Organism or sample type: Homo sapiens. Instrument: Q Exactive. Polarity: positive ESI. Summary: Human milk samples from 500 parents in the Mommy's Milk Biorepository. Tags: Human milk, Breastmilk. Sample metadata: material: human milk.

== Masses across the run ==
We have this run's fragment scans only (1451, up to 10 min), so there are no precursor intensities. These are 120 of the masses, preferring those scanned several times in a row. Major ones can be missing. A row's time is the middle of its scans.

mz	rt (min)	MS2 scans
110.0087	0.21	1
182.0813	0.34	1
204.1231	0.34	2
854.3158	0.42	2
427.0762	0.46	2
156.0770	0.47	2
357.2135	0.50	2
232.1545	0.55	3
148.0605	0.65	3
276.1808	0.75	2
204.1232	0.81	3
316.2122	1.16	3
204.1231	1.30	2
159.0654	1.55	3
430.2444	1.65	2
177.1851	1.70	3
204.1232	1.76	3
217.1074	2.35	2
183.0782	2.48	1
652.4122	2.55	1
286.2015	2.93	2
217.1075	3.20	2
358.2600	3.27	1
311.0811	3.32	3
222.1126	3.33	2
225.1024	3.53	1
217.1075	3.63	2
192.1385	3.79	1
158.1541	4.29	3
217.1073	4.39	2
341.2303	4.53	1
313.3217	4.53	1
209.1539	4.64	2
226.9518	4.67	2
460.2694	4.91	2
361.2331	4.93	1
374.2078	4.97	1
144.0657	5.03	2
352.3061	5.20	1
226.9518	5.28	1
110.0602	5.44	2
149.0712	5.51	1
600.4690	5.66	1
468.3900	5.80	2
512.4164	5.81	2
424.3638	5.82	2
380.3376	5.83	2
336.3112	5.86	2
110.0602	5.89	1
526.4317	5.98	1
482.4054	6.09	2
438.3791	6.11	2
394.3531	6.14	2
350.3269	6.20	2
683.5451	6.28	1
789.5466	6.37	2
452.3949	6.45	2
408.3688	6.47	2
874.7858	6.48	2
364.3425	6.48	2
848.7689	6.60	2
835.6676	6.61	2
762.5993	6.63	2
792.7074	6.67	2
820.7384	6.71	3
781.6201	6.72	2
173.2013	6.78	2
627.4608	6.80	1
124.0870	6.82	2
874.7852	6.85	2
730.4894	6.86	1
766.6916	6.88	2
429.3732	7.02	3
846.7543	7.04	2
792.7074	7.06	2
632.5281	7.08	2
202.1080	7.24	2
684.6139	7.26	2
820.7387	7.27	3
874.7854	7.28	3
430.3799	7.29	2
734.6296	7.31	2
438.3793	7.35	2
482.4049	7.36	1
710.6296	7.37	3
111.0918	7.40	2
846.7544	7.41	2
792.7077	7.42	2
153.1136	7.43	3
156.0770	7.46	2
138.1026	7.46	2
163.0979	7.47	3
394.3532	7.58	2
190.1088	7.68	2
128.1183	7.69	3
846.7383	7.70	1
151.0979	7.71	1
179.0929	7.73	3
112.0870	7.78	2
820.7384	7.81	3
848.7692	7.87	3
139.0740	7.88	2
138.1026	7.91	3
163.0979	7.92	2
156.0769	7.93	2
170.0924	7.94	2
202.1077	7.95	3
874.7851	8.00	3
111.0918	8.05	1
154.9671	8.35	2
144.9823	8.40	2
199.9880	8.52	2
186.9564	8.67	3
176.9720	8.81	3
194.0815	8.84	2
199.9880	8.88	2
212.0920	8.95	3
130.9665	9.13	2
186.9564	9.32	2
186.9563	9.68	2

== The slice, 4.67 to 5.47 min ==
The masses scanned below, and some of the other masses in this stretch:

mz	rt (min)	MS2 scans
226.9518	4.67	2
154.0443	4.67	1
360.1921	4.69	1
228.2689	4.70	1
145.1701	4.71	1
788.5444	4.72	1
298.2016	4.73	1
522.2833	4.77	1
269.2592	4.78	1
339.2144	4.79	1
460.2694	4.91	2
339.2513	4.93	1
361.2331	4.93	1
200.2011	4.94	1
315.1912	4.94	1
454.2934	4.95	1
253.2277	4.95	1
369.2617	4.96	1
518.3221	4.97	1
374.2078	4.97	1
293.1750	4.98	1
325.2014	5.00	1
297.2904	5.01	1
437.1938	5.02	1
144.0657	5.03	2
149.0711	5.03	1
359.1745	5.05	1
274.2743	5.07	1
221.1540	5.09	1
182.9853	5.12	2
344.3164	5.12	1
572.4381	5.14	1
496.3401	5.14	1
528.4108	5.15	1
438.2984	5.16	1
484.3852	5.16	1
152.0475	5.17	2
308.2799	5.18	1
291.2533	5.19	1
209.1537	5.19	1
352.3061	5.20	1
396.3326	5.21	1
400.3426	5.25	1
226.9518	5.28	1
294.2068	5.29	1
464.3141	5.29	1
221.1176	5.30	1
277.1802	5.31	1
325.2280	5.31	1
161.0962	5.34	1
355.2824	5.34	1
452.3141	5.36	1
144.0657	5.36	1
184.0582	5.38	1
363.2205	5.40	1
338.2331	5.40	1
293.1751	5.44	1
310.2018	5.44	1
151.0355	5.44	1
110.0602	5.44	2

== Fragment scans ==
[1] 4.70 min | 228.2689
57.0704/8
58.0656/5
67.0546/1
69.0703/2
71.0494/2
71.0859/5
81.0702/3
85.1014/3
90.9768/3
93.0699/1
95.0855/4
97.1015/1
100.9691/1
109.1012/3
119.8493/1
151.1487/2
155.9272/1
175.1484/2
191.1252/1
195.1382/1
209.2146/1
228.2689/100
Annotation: Fragment formulas: 58.0656 C3H8N+, 57.0704 C4H9+. Composition C15H34N+; not identified further.

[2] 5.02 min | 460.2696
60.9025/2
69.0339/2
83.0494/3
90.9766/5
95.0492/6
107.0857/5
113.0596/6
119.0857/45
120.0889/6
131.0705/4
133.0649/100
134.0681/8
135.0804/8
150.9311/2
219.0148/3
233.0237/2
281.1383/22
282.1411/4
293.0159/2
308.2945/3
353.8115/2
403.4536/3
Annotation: Assigned ions: 281.1383 C15H21O5+, 133.0649 C9H9O+, 119.0857 C9H11+. Tentative composition C26H38NO6+.

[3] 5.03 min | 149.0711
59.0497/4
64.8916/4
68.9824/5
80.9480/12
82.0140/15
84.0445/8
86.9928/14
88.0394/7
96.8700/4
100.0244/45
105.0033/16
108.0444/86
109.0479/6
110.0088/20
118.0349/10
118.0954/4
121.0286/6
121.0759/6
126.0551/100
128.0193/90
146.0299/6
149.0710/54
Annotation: Tentative composition C8H9N2O+. Some main peaks are unassigned, so the spectrum may be mixed.

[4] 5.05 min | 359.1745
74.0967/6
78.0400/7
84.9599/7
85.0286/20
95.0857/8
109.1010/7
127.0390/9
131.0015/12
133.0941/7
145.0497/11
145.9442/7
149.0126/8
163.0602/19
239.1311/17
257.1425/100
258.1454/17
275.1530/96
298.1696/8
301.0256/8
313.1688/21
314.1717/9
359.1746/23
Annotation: Neutral losses: CH2O2 to 313.1688. Fragments with one fitting formula: 145.0497 C6H9O4+, 127.0390 C6H7O3+, 109.1010 C8H13+, 95.0857 C7H11+, 85.0286 C4H5O2+.

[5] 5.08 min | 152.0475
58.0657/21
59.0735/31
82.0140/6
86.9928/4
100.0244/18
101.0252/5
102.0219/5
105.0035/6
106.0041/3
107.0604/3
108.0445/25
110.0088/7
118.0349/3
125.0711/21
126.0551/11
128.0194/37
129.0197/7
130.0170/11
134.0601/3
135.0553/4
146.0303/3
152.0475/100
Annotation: Tentative composition C6H11KNO+. This ion alone may not settle the call.

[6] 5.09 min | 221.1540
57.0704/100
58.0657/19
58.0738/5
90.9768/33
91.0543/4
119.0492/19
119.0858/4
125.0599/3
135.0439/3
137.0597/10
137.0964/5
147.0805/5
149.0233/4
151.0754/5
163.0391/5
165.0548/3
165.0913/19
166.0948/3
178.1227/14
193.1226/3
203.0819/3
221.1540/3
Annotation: Fragments: 165.0913 C10H13O2+, 119.0492 C8H7O+, 57.0704 C4H9+. Likely 2,6-Di-tert-butyl-1,4-benzoquinone, CC(C)(C)C1=CC(=O)C=C(C(C)(C)C)C1=O (C14H20O2, [M+H]+).
Structure candidates for C14H20O2 [M+H]+, most likely first:
  2,6-Di-tert-butyl-1,4-benzoquinone, CC(C)(C)C1=CC(=O)C=C(C(C)(C)C)C1=O 0.83
  CC(C)(C)C1=CC(=O)C(C(C)(C)C)=CC1=O 0.07
  not listed 0.10

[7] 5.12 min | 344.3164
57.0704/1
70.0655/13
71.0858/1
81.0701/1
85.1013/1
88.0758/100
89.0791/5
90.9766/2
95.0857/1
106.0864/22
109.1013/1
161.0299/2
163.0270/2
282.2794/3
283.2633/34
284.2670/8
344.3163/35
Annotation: Fragments: 283.2633 C18H35O2+, 106.0864 C4H12NO2+, 88.0758 C4H10NO+. Tentatively N,N-bis(2-hydroxyethyl)hexadecanamide, CCCCCCCCCCCCCCCC(=O)N(CCO)CCO or a related isomer (C20H41NO3, [M+H]+). Class: Fatty Acyls.

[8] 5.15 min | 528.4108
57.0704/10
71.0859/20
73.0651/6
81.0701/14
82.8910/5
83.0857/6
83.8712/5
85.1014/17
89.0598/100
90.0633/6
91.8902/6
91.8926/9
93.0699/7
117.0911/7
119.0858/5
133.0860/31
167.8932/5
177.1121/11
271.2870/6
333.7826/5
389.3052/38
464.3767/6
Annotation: Peaks explained: 177.1121 C8H17O4+, 133.0860 C6H13O3+, 89.0598 C4H9O2+, 85.1014 C6H13+, 81.0701 C6H9+, 71.0859 C5H11+. Tentatively CCCCCCCCCCOCCOCCOCCOCCOCCOCCOCCOCCO or a related isomer (C26H54O9, [M+NH4]+). Class: Organooxygen compounds.

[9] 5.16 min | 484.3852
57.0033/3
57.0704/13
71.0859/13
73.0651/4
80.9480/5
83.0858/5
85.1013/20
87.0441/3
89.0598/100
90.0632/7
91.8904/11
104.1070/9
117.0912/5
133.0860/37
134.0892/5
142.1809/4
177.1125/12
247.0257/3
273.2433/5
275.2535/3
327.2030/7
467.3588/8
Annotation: Fragment formulas: 177.1125 C8H17O4+, 133.0860 C6H13O3+, 89.0598 C4H9O2+, 85.1013 C6H13+, 71.0859 C5H11+, 57.0704 C4H9+. Tentatively CCCCCCCCCCOCCOCCOCCOCCOCCOCCOCCO or a related isomer (C24H50O8, [M+NH4]+). Class: Organooxygen compounds.

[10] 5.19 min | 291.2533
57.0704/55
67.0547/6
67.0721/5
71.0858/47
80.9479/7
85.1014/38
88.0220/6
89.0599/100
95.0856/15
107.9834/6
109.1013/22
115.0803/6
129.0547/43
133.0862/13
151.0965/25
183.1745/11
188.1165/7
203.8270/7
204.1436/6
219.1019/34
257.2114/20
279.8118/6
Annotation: Tentatively 2-[2-(2-decoxyethoxy)ethoxy]ethanol, CCCCCCCCCCOCCOCCOCCO or a related isomer (C16H34O4, [M+H]+). Class: Organooxygen compounds.

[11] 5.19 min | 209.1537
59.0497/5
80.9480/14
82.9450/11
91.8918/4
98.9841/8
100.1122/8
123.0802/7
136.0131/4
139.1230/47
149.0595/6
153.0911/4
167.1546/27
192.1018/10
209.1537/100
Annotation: Tentative composition C13H21O2+. A better scan would help confirm this.

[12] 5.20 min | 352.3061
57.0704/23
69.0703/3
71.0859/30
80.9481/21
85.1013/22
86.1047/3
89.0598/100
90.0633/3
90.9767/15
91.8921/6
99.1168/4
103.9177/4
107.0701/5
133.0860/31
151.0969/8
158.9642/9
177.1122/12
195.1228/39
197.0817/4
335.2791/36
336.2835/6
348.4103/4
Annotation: Tentatively 2-[2-[2-(2-decoxyethoxy)ethoxy]ethoxy]ethanol, CCCCCCCCCCOCCOCCOCCOCCO or a related isomer (C18H38O5, [M+NH4]+). Class: Organooxygen compounds.

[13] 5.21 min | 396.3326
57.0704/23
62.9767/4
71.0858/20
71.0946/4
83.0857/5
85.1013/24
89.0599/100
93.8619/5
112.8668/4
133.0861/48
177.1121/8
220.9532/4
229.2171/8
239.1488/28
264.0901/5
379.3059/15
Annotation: Tentatively 2-[2-[2-[2-(2-decoxyethoxy)ethoxy]ethoxy]ethoxy]ethanol, CCCCCCCCCCOCCOCCOCCOCCOCCO or a related isomer (C20H42O6, [M+NH4]+). Class: Organooxygen compounds.

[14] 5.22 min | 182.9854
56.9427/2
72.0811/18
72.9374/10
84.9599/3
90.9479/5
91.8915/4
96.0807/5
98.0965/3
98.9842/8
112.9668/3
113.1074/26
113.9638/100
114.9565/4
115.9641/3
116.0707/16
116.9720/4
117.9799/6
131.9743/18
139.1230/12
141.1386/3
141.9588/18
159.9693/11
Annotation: Likely inorganic or metal-containing ion.

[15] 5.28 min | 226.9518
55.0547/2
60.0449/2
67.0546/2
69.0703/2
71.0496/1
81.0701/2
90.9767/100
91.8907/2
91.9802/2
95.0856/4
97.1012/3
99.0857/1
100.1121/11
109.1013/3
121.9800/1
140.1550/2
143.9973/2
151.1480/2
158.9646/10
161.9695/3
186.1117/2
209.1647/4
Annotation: Likely salt cluster ion.

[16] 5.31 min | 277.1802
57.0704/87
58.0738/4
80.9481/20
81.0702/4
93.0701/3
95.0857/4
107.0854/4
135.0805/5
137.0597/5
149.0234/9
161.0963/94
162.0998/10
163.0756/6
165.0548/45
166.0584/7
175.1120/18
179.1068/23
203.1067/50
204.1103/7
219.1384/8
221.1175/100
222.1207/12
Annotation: Fragment formulas: 221.1175 C13H17O3+, 161.0963 C11H13O+. Likely formula C17H24O3 ([M+H]+, ion C17H25O3+).

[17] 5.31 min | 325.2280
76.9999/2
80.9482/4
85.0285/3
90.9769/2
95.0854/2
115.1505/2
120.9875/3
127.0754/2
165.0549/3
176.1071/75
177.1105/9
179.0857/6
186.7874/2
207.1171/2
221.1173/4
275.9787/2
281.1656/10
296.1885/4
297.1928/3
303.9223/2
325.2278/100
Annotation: Composition C21H29N2O+; not identified further. Class: Benzene and substituted derivatives. A better scan would help confirm this.

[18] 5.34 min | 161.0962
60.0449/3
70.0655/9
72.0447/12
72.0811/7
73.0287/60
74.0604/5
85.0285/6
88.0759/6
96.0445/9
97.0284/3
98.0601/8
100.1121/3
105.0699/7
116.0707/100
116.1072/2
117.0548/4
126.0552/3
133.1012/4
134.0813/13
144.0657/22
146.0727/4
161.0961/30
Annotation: Tentative composition C11H13O+. Possibly formed in the source. Some main peaks are unassigned, so the spectrum may be mixed.

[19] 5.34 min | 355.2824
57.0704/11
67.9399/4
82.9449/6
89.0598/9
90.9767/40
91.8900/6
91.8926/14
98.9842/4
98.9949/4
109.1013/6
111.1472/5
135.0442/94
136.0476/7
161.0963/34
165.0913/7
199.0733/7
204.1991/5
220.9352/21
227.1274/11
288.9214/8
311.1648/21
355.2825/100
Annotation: Composition C19H40NaO4+; not identified further. This ion alone may not settle the call.

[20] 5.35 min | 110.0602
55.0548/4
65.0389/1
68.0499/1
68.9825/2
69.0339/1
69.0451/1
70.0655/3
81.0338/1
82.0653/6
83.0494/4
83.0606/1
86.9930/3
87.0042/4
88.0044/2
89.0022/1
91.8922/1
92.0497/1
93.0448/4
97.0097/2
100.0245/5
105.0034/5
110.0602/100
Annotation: Tentative composition C6H8NO+.

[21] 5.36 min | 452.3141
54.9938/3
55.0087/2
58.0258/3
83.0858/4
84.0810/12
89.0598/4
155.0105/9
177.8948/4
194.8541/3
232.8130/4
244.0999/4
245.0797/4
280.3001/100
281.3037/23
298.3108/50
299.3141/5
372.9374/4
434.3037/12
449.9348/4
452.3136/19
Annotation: Fragments: 434.3037 C22H45NO5P+, 298.3108 C19H40NO+, 280.3001 C19H38N+, 155.0105 C3H8O5P+, 84.0810 C5H10N+. Tentatively the lipid LPE O-17:1 (C22H46NO6P, [M+H]+).

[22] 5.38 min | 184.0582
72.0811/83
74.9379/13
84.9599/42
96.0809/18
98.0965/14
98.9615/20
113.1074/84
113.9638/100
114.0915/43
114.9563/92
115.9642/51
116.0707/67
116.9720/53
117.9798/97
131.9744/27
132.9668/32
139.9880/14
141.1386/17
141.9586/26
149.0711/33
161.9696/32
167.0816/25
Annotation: Tentative composition C6H11NNaO4+. Some main peaks are unassigned, so the spectrum may be mixed.

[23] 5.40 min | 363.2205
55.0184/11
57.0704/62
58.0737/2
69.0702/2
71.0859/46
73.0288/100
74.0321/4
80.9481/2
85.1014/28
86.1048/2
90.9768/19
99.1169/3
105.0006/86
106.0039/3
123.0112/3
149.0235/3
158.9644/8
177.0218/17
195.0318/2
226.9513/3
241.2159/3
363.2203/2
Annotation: Tentative composition C18H35O5S+.
Structure candidates for C18H34O5S [M+H]+, most likely first:
  CCCCCCCCCCCCOC(=O)CCS(=O)CCC(=O)O (in silico) 0.17
  not listed 0.83

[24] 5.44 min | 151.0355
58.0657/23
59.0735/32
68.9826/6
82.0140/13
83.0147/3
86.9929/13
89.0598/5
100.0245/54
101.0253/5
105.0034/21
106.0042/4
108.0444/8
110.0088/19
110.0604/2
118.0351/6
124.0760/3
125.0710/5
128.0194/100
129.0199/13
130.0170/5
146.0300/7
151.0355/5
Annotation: Reads as magnesium adduct ion (MgC5H7N2O2+). A better scan would help confirm this.

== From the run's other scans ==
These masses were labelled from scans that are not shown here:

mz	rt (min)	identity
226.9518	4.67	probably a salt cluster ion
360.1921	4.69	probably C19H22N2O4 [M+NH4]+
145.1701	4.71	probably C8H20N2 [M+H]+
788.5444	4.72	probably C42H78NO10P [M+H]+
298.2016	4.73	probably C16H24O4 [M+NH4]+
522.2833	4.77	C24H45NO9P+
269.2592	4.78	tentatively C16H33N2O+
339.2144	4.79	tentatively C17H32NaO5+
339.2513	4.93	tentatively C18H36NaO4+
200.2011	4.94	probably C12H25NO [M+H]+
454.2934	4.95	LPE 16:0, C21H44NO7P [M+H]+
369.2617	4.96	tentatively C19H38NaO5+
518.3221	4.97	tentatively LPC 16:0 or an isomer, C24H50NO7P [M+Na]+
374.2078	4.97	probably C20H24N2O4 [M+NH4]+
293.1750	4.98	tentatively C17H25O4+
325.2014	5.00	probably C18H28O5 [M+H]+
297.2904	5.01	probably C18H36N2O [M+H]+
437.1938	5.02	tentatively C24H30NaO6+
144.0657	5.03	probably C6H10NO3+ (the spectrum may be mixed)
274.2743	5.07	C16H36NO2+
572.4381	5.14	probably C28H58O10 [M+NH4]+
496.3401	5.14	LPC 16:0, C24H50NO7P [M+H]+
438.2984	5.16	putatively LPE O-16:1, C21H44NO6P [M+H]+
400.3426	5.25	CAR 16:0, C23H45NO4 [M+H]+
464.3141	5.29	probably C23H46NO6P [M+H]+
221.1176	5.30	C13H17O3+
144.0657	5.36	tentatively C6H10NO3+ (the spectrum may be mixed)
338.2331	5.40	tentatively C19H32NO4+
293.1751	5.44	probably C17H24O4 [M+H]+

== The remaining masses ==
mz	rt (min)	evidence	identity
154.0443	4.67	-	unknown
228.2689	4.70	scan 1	probably C15H34N+
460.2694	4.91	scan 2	tentatively C26H38NO6+
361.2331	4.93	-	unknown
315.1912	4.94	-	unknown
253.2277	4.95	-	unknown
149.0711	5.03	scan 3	tentatively C8H9N2O+ (the spectrum may be mixed)
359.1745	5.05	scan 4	unknown
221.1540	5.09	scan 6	likely 2,6-Di-tert-butyl-1,4-benzoquinone, C14H20O2 [M+H]+, usually a lab contaminant
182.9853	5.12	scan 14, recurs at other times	probably an inorganic or metal-containing ion (perhaps background, or a peak's tail)
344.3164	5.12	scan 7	tentatively N,N-bis(2-hydroxyethyl)hexadecanamide or an isomer, C20H41NO3 [M+H]+, usually a lab contaminant
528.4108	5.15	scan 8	tentatively CCCCCCCCCCOCCOCCOCCOCCOCCOCCOCCOCCO or an isomer, C26H54O9 [M+NH4]+, usually a lab contaminant
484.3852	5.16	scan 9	tentatively CCCCCCCCCCOCCOCCOCCOCCOCCOCCOCCO or an isomer, C24H50O8 [M+NH4]+, usually a lab contaminant
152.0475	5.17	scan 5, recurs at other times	tentatively C6H11KNO+ (perhaps background, or a peak's tail)
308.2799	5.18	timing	probably [M+NH4]+ of the molecule that gives 291.2533 (tentatively 2-[2-(2-decoxyethoxy)ethoxy]ethanol or an isomer), usually a lab contaminant
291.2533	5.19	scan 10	tentatively 2-[2-(2-decoxyethoxy)ethoxy]ethanol or an isomer, C16H34O4 [M+H]+, usually a lab contaminant
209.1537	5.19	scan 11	tentatively C13H21O2+
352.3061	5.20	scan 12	tentatively 2-[2-[2-(2-decoxyethoxy)ethoxy]ethoxy]ethanol or an isomer, C18H38O5 [M+NH4]+, usually a lab contaminant
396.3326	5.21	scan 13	tentatively 2-[2-[2-[2-(2-decoxyethoxy)ethoxy]ethoxy]ethoxy]ethanol or an isomer, C20H42O6 [M+NH4]+, usually a lab contaminant
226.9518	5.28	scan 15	probably a salt cluster ion
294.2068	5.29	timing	probably [M+NH4]+ of the molecule that gives 277.1802 (C17H24O3)
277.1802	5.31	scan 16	probably C17H24O3 [M+H]+
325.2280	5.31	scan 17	probably C21H29N2O+
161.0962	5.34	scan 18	tentatively C11H13O+ (the spectrum may be mixed)
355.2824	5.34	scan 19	probably C19H40NaO4+
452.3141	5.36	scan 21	tentatively LPE O-17:1, C22H46NO6P [M+H]+
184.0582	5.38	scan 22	tentatively C6H11NNaO4+ (the spectrum may be mixed)
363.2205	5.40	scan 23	tentatively C18H35O5S+
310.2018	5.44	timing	probably [M+NH4]+ of the molecule that gives 293.1751 (C17H24O4)
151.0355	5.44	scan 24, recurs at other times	probably a magnesium adduct ion (perhaps background, or a peak's tail)
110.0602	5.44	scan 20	tentatively C6H8NO+

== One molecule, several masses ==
- At 5.19 min, 2 masses probably come from one molecule, tentatively 2-[2-(2-decoxyethoxy)ethoxy]ethanol or an isomer (C16H34O4), usually a lab contaminant: 291.2533 [M+H]+ and 308.2799 [M+NH4]+.
- At 5.31 min, 2 masses probably come from one molecule, C17H24O3: 277.1802 [M+H]+ and 294.2068 [M+NH4]+.
- At 5.44 min, 2 masses probably come from one molecule, C17H24O4: 293.1751 [M+H]+ and 310.2018 [M+NH4]+.